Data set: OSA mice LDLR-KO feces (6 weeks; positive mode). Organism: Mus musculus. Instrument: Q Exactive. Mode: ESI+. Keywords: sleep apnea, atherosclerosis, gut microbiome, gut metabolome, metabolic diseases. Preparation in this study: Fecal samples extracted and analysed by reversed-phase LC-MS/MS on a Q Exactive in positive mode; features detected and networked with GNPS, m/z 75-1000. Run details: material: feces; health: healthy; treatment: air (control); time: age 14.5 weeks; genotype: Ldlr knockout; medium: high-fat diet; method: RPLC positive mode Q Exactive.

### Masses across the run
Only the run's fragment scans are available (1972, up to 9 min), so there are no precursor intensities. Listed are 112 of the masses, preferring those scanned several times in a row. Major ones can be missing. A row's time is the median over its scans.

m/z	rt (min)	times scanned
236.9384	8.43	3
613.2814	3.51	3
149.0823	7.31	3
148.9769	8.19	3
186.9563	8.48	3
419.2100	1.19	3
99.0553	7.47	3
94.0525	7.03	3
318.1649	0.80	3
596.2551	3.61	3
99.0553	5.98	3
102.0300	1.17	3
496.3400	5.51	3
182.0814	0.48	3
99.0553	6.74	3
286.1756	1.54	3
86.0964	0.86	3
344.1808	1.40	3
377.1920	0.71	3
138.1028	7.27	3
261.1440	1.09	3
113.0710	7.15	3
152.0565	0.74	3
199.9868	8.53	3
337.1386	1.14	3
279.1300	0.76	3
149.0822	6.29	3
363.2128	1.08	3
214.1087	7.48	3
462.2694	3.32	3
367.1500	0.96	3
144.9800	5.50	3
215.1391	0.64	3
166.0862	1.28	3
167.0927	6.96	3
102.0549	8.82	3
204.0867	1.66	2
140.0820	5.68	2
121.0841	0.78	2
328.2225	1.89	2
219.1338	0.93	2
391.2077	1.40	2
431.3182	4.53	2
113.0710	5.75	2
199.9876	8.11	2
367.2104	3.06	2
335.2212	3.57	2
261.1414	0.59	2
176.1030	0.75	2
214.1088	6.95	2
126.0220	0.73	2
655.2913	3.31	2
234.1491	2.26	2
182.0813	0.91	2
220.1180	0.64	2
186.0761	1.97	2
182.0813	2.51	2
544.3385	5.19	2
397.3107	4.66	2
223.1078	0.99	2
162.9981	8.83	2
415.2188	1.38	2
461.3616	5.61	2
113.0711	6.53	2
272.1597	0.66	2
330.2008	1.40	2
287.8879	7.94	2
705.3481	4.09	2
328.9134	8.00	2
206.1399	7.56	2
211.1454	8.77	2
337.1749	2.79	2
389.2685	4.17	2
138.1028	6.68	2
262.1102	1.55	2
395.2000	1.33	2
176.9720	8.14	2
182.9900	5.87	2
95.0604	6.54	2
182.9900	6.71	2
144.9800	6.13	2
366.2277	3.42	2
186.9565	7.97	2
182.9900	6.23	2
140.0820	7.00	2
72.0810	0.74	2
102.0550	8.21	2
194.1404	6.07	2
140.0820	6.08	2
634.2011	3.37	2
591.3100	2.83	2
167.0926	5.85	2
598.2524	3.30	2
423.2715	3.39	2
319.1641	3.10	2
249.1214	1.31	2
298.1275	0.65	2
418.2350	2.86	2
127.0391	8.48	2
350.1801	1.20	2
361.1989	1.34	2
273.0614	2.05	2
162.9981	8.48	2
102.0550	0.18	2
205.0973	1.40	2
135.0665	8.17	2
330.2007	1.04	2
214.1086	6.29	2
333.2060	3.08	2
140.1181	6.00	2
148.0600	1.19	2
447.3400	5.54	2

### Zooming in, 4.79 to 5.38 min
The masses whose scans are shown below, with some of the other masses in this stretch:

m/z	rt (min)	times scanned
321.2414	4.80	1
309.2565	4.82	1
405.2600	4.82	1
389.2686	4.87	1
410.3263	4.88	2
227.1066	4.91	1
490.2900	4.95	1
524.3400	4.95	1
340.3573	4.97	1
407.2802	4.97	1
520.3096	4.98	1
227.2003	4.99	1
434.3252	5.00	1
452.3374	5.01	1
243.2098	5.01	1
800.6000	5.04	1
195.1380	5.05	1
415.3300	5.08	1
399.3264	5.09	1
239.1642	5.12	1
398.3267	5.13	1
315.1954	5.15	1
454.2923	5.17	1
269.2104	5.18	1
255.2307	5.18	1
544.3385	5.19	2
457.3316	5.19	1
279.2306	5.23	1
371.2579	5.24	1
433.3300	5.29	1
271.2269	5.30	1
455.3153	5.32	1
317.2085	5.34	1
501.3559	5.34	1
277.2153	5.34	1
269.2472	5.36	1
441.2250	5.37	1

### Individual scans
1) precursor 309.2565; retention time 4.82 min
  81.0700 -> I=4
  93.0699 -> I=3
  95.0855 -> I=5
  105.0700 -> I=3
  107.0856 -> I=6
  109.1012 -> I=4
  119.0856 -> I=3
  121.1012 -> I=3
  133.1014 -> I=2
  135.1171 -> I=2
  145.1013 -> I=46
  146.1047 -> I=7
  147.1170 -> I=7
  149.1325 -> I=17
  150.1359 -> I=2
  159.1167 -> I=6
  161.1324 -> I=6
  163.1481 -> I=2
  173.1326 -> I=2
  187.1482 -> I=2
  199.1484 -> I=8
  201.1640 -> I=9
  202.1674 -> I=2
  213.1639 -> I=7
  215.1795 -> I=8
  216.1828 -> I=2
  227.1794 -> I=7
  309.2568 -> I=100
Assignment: Ion formula C23H33+; adduct and structure open. May be an in-source fragment.
Peak assignments:
81.0700 = C6H9+
93.0699 = C7H9+
95.0855 = C7H11+
105.0700 = C8H9+
107.0856 = C8H11+
109.1012 = C8H13+
119.0856 = C9H11+
121.1012 = C9H13+
133.1014 = C10H13+
135.1171 = C10H15+
145.1013 = C11H13+
147.1170 = C11H15+
149.1325 = C11H17+
159.1167 = C12H15+
161.1324 = C12H17+
163.1481 = C12H19+
173.1326 = C13H17+
187.1482 = C14H19+
199.1484 = C15H19+
201.1640 = C15H21+
213.1639 = C16H21+
215.1795 = C16H23+
227.1794 = C17H23+
309.2568 = C23H33+ (precursor)

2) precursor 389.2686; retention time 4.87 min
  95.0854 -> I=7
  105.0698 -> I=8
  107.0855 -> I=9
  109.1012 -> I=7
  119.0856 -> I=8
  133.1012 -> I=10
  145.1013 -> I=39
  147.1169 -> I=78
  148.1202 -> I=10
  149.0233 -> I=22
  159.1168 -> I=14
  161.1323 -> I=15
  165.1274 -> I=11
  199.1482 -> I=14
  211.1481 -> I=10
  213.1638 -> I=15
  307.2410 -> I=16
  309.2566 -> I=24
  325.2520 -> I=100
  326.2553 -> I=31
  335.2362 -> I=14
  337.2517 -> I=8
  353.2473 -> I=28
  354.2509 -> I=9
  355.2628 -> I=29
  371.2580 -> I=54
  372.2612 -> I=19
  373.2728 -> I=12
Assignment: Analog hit: 12-Ketolithocholic acid | CC(CCC(=O)O)C1CCC2C3CCC4CC(O)CCC4(C)C3CC(=O)C12C | [M+H-H2O]+ | delta +15.9949 | +O. That gives C24H37O4+. The link is tentative.
Peak assignments:
105.0698 = C8H9+
107.0855 = C8H11+
109.1012 = C8H13+
119.0856 = C9H11+
133.1012 = C10H13+
145.1013 = C11H13+
147.1169 = C11H15+
159.1168 = C12H15+
161.1323 = C12H17+
165.1274 = C11H17O+
199.1482 = C15H19+
211.1481 = C16H19+
213.1638 = C16H21+
309.2566 = C23H33+
325.2520 = C23H33O+
335.2362 = C24H31O+
353.2473 = C24H33O2+
371.2580 = C24H35O3+

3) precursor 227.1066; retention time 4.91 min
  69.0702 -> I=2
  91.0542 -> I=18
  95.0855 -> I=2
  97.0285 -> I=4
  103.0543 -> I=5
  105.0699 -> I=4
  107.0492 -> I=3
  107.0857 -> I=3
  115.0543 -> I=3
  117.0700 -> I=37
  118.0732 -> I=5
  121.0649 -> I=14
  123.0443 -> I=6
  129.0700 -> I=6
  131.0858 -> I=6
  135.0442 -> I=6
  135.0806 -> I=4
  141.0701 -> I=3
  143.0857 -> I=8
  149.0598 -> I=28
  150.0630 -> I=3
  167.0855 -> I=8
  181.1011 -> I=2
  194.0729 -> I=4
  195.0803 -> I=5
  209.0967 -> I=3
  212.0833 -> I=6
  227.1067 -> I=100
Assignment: Ion formula C15H15O2+; adduct and structure open.
Peak assignments:
69.0702 = C5H9+
91.0542 = C7H7+
95.0855 = C7H11+
97.0285 = C5H5O2+
103.0543 = C8H7+
105.0699 = C8H9+
107.0492 = C7H7O+
107.0857 = C8H11+
115.0543 = C9H7+
117.0700 = C9H9+
121.0649 = C8H9O+
123.0443 = C7H7O2+
129.0700 = C10H9+
131.0858 = C10H11+
135.0442 = C8H7O2+
135.0806 = C9H11O+
141.0701 = C11H9+
143.0857 = C11H11+
149.0598 = C9H9O2+
167.0855 = C13H11+
181.1011 = C14H13+
195.0803 = C14H11O+
209.0967 = C15H13O+
212.0833 = C14H12O2+•
227.1067 = C15H15O2+ (precursor)

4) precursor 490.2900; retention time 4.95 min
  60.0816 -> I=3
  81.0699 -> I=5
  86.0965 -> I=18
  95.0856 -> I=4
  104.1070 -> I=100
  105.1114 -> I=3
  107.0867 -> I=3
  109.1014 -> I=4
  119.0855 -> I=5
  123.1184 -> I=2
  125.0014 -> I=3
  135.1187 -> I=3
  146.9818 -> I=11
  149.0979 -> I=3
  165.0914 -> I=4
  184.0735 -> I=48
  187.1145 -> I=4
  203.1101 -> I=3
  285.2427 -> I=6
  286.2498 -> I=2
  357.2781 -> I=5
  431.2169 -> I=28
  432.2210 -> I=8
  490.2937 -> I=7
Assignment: [M+Na]+ of LPC 14:0, C22H46NO7P; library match, given at the level the spectrum supports. Branching and the place of the chain on the backbone are not determined. Class: lysophosphatidylcholine.
Peak assignments:
60.0816 = C3H10N+
81.0699 = C6H9+
86.0965 = C5H12N+
95.0856 = C7H11+
104.1070 = C5H14NO+
109.1014 = C8H13+
146.9818 = C2H5NaO4P+
285.2427 = C17H33O3+
431.2169 = C19H37NaO7P+
490.2937 = C22H46NNaO7P+ (precursor)

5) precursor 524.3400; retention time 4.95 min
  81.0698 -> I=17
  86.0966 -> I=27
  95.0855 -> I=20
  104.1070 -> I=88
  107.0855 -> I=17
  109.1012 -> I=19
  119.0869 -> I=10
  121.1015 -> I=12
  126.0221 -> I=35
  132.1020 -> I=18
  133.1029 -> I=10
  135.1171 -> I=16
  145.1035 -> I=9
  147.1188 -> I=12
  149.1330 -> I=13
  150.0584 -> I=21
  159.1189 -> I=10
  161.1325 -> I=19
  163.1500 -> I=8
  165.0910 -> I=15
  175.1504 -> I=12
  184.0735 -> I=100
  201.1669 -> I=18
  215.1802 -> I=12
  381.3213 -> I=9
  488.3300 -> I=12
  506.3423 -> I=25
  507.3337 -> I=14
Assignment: Level 3: C29H49NO5S | [M+H]+ | Met-CDCA or isomer | CSCCC(NC(=O)CCC(C)C1CCC2C3C(O)CC4CC(O)CCC4(C)C3CCC12C)C(=O)O.
Peak assignments:
81.0698 = C6H9+
86.0966 = C5H12N+
95.0855 = C7H11+
104.1070 = C5H14NO+
107.0855 = C8H11+
109.1012 = C8H13+
121.1015 = C9H13+
126.0221 = C2H8NO3S+
132.1020 = C6H14NO2+
135.1171 = C10H15+
149.1330 = C11H17+
150.0584 = C5H12NO2S+
161.1325 = C12H17+
165.0910 = C10H13O2+
201.1669 = C12H25S+
215.1802 = C16H23+

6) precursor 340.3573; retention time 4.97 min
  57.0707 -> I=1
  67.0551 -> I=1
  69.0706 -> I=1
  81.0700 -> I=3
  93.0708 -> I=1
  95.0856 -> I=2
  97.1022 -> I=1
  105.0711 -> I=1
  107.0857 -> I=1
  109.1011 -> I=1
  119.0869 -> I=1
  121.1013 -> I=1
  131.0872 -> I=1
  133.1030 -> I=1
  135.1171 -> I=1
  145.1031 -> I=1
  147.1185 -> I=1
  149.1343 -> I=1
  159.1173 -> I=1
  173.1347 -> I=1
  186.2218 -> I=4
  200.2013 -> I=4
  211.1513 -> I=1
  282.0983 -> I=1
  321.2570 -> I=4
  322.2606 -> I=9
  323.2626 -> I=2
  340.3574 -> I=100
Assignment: Ion formula C22H46NO+; adduct and structure open.

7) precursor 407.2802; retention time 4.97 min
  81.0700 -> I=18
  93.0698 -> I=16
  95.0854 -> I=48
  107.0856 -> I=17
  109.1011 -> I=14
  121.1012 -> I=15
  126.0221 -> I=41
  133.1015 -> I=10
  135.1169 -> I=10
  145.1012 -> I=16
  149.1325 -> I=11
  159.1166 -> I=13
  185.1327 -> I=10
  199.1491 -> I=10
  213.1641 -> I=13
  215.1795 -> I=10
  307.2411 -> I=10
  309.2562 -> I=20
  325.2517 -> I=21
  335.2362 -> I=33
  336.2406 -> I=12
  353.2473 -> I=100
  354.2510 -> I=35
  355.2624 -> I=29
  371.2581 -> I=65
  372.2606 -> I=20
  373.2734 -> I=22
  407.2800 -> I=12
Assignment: Ion C24H39O5+, likely [M+H]+ of C24H38O5; structure open. Class: Steroids and steroid derivatives.
Peak assignments:
81.0700 = C6H9+
93.0698 = C7H9+
95.0854 = C7H11+
107.0856 = C8H11+
109.1011 = C8H13+
121.1012 = C9H13+
133.1015 = C10H13+
135.1169 = C10H15+
145.1012 = C11H13+
149.1325 = C11H17+
159.1166 = C12H15+
185.1327 = C14H17+
199.1491 = C15H19+
213.1641 = C16H21+
215.1795 = C16H23+
307.2411 = C23H31+
309.2562 = C23H33+
325.2517 = C23H33O+
335.2362 = C24H31O+
353.2473 = C24H33O2+
371.2581 = C24H35O3+
407.2800 = C24H39O5+ (precursor)

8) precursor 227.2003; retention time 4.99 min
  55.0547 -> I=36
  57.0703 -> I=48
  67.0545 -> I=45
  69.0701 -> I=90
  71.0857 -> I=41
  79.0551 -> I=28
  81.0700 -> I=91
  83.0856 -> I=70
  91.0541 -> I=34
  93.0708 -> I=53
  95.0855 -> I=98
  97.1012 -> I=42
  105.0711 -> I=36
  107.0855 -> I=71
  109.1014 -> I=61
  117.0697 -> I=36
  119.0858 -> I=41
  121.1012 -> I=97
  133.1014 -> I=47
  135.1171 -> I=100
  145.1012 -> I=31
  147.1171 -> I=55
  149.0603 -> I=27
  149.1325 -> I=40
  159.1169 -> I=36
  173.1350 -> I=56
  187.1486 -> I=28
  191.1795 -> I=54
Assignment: Ion formula C14H27O2+; adduct and structure open.
Peak assignments:
55.0547 = C4H7+
57.0703 = C4H9+
67.0545 = C5H7+
69.0701 = C5H9+
71.0857 = C5H11+
79.0551 = C6H7+
81.0700 = C6H9+
83.0856 = C6H11+
91.0541 = C7H7+
93.0708 = C7H9+
95.0855 = C7H11+
97.1012 = C7H13+
107.0855 = C8H11+
109.1014 = C8H13+
119.0858 = C9H11+
121.1012 = C9H13+
147.1171 = C11H15+
149.1325 = C11H17+
191.1795 = C14H23+

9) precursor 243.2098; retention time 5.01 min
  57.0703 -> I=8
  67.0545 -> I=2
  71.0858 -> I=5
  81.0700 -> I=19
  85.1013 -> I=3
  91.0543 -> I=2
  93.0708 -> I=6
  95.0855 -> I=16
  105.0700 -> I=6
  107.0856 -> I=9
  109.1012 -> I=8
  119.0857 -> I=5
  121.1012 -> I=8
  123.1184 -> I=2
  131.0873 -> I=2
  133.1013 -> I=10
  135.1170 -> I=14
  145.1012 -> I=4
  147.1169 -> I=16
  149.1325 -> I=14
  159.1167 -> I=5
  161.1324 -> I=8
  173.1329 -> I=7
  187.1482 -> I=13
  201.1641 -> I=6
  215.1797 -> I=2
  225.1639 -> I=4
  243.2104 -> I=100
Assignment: Ion formula C18H27+; adduct and structure open.
Peak assignments:
57.0703 = C4H9+
67.0545 = C5H7+
71.0858 = C5H11+
81.0700 = C6H9+
85.1013 = C6H13+
91.0543 = C7H7+
93.0708 = C7H9+
95.0855 = C7H11+
105.0700 = C8H9+
107.0856 = C8H11+
109.1012 = C8H13+
119.0857 = C9H11+
121.1012 = C9H13+
133.1013 = C10H13+
135.1170 = C10H15+
145.1012 = C11H13+
147.1169 = C11H15+
149.1325 = C11H17+
159.1167 = C12H15+
161.1324 = C12H17+
173.1329 = C13H17+
187.1482 = C14H19+
201.1641 = C15H21+
215.1797 = C16H23+
243.2104 = C18H27+ (precursor)

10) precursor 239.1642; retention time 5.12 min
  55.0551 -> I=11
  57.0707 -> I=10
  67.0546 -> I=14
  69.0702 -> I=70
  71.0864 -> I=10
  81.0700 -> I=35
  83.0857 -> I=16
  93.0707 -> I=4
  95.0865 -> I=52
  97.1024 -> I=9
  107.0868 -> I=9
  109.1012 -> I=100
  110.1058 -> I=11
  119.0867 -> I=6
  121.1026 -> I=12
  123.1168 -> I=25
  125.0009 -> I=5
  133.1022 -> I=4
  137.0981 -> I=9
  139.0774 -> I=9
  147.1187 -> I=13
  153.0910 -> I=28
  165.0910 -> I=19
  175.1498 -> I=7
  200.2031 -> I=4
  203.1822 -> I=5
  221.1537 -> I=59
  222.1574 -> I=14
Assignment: Ion formula C14H23O3+; adduct and structure open.
Peak assignments:
55.0551 = C4H7+
57.0707 = C4H9+
67.0546 = C5H7+
69.0702 = C5H9+
71.0864 = C5H11+
81.0700 = C6H9+
83.0857 = C6H11+
93.0707 = C7H9+
95.0865 = C7H11+
109.1012 = C8H13+
123.1168 = C9H15+
153.0910 = C9H13O2+
165.0910 = C10H13O2+
221.1537 = C14H21O2+

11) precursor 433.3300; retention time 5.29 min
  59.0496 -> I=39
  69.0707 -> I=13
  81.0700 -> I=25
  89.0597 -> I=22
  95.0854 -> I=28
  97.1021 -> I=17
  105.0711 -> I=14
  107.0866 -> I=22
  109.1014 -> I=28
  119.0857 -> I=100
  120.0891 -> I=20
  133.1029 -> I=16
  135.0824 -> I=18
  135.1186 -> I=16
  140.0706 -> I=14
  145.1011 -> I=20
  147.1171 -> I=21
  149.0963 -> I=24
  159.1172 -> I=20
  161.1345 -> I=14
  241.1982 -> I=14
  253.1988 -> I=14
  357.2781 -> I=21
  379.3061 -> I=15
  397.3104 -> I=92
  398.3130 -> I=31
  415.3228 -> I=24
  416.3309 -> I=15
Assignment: Ion formula C27H45O4+; adduct and structure open. Class: Steroids and steroid derivatives.
Chance of each structure:
3beta,4beta-dihydroxycholest-5-en-26-oate, CC(CCCC(C)C1CCC2C3CC=C4C(O)C(O)CCC4(C)C3CCC12C)C(=O)O as [M+H]+ 5%
trihydroxycholestanoic acid, CC(CCCC(C)C1CCC2C3C(O)CC4CC(O)CCC4(C)C3CC(O)C12C)C(=O)O as [M+H-H2O]+ 4%
CC(CCCC(C)C1CC(O)C2C3C(O)CC4CC(O)CCC4(C)C3CCC12C)C(=O)O as [M+H-H2O]+ 3%
CC(CCCC(C)C1C(O)CC2C3C(O)CC4CC(O)CCC4(C)C3CCC21C)C(=O)O as [M+H-H2O]+ 3%
something else 85%
Peak assignments:
59.0496 = C3H7O+
69.0707 = C5H9+
81.0700 = C6H9+
95.0854 = C7H11+
97.1021 = C7H13+
109.1014 = C8H13+
119.0857 = C9H11+
145.1011 = C11H13+
147.1171 = C11H15+
149.0963 = C10H13O+
159.1172 = C12H15+
357.2781 = C24H37O2+
397.3104 = C27H41O2+
415.3228 = C27H43O3+
416.3309 = C27H44O3+•

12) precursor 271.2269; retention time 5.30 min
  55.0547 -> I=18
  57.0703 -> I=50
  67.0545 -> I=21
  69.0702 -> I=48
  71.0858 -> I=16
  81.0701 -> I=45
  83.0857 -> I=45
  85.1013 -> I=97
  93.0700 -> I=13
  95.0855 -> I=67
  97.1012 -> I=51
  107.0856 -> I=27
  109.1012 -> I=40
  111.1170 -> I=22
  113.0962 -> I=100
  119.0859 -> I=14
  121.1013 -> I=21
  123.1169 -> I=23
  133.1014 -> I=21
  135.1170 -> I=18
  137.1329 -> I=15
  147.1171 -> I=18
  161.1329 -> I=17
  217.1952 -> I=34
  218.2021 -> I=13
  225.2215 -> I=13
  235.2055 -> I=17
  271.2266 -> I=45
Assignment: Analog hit: 9,10-Dihydroxystearic acid | CCCCCCCCC(O)C(O)CCCCCCCC(=O)O | [M+H-H2O]+ | delta -28.0313 | -C2H4. Ion formula C16H31O3+. The formula is firmer than the structure.
Peak assignments:
55.0547 = C4H7+
57.0703 = C4H9+
67.0545 = C5H7+
69.0702 = C5H9+
71.0858 = C5H11+
81.0701 = C6H9+
83.0857 = C6H11+
85.1013 = C6H13+
95.0855 = C7H11+
97.1012 = C7H13+
109.1012 = C8H13+
111.1170 = C8H15+
113.0962 = C7H13O+
119.0859 = C9H11+
123.1169 = C9H15+
133.1014 = C10H13+
147.1171 = C11H15+
217.1952 = C16H25+
225.2215 = C15H29O+
235.2055 = C16H27O+
271.2266 = C16H31O3+ (precursor)

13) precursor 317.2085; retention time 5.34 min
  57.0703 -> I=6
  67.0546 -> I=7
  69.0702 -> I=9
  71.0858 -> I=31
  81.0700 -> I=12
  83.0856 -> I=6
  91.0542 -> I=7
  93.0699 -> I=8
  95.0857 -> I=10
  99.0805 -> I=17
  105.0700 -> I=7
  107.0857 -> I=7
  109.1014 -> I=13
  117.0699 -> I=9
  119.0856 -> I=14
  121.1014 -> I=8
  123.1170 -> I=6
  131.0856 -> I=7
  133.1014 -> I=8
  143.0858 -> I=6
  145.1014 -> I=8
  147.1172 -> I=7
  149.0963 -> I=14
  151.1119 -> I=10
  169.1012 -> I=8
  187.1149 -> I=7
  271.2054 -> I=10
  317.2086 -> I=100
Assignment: Ion C18H30NaO3+, likely [M+Na]+ of C18H30O3; structure open.
Peak assignments:
57.0703 = C4H9+
67.0546 = C5H7+
69.0702 = C5H9+
71.0858 = C5H11+
81.0700 = C6H9+
83.0856 = C6H11+
91.0542 = C7H7+
93.0699 = C7H9+
95.0857 = C7H11+
99.0805 = C6H11O+
105.0700 = C8H9+
107.0857 = C8H11+
109.1014 = C8H13+
117.0699 = C9H9+
119.0856 = C9H11+
121.1014 = C9H13+
123.1170 = C9H15+
131.0856 = C10H11+
133.1014 = C10H13+
143.0858 = C11H11+
145.1014 = C11H13+
147.1172 = C11H15+
149.0963 = C10H13O+
151.1119 = C10H15O+
169.1012 = C13H13+
317.2086 = C18H30NaO3+ (precursor)

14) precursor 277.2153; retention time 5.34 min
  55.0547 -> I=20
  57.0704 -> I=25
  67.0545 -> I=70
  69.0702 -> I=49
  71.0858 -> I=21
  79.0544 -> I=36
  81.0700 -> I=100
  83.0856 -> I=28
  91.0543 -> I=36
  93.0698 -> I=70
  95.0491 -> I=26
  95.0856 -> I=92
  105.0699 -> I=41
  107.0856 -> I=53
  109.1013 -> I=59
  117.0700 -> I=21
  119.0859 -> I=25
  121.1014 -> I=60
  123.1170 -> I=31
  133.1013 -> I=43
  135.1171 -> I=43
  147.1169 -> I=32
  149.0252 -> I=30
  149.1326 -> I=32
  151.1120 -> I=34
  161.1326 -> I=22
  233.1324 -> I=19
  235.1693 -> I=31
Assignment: [M+H]+ of FA 18:4, C18H28O2; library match, given at the level the spectrum supports. Class: fatty acid.
Peak assignments:
55.0547 = C4H7+
57.0704 = C4H9+
67.0545 = C5H7+
69.0702 = C5H9+
71.0858 = C5H11+
79.0544 = C6H7+
81.0700 = C6H9+
83.0856 = C6H11+
91.0543 = C7H7+
93.0698 = C7H9+
95.0491 = C6H7O+
95.0856 = C7H11+
105.0699 = C8H9+
107.0856 = C8H11+
109.1013 = C8H13+
119.0859 = C9H11+
121.1014 = C9H13+
123.1170 = C9H15+
133.1013 = C10H13+
135.1171 = C10H15+
147.1169 = C11H15+
149.1326 = C11H17+
151.1120 = C10H15O+
161.1326 = C12H17+

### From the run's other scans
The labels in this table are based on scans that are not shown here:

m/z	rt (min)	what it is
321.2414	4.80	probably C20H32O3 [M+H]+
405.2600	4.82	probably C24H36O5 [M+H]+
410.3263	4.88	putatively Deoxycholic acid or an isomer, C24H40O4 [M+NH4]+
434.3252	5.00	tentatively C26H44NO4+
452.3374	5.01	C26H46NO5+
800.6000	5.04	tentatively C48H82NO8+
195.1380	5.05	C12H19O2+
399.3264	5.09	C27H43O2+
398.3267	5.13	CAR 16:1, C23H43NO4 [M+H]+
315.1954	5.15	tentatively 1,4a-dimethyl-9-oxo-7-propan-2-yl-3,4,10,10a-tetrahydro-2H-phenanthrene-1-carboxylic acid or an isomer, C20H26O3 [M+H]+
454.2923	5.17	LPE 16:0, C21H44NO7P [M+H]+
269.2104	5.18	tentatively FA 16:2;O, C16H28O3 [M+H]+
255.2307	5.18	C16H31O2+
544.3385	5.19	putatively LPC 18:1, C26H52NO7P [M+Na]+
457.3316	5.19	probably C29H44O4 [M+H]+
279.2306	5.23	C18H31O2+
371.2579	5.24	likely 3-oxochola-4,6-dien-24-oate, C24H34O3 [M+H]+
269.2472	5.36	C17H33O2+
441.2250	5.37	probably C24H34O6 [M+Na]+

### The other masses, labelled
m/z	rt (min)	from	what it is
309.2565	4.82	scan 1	probably C23H33+
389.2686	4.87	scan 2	C24H37O4+
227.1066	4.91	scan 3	C15H15O2+
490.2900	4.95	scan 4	putatively LPC 14:0, C22H46NO7P [M+Na]+
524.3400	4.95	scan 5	tentatively Met-CDCA or an isomer, C29H49NO5S [M+H]+
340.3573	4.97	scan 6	probably C22H46NO+
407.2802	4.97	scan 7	probably C24H38O5 [M+H]+
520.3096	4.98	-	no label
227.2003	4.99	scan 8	C14H27O2+
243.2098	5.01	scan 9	C18H27+
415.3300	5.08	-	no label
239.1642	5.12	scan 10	C14H23O3+
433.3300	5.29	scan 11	C27H45O4+
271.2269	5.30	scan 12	C16H31O3+
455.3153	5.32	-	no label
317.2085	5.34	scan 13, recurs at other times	probably C18H30O3 [M+Na]+ (perhaps background, or a peak's tail)
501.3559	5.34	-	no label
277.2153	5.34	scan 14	putatively FA 18:4, C18H28O2 [M+H]+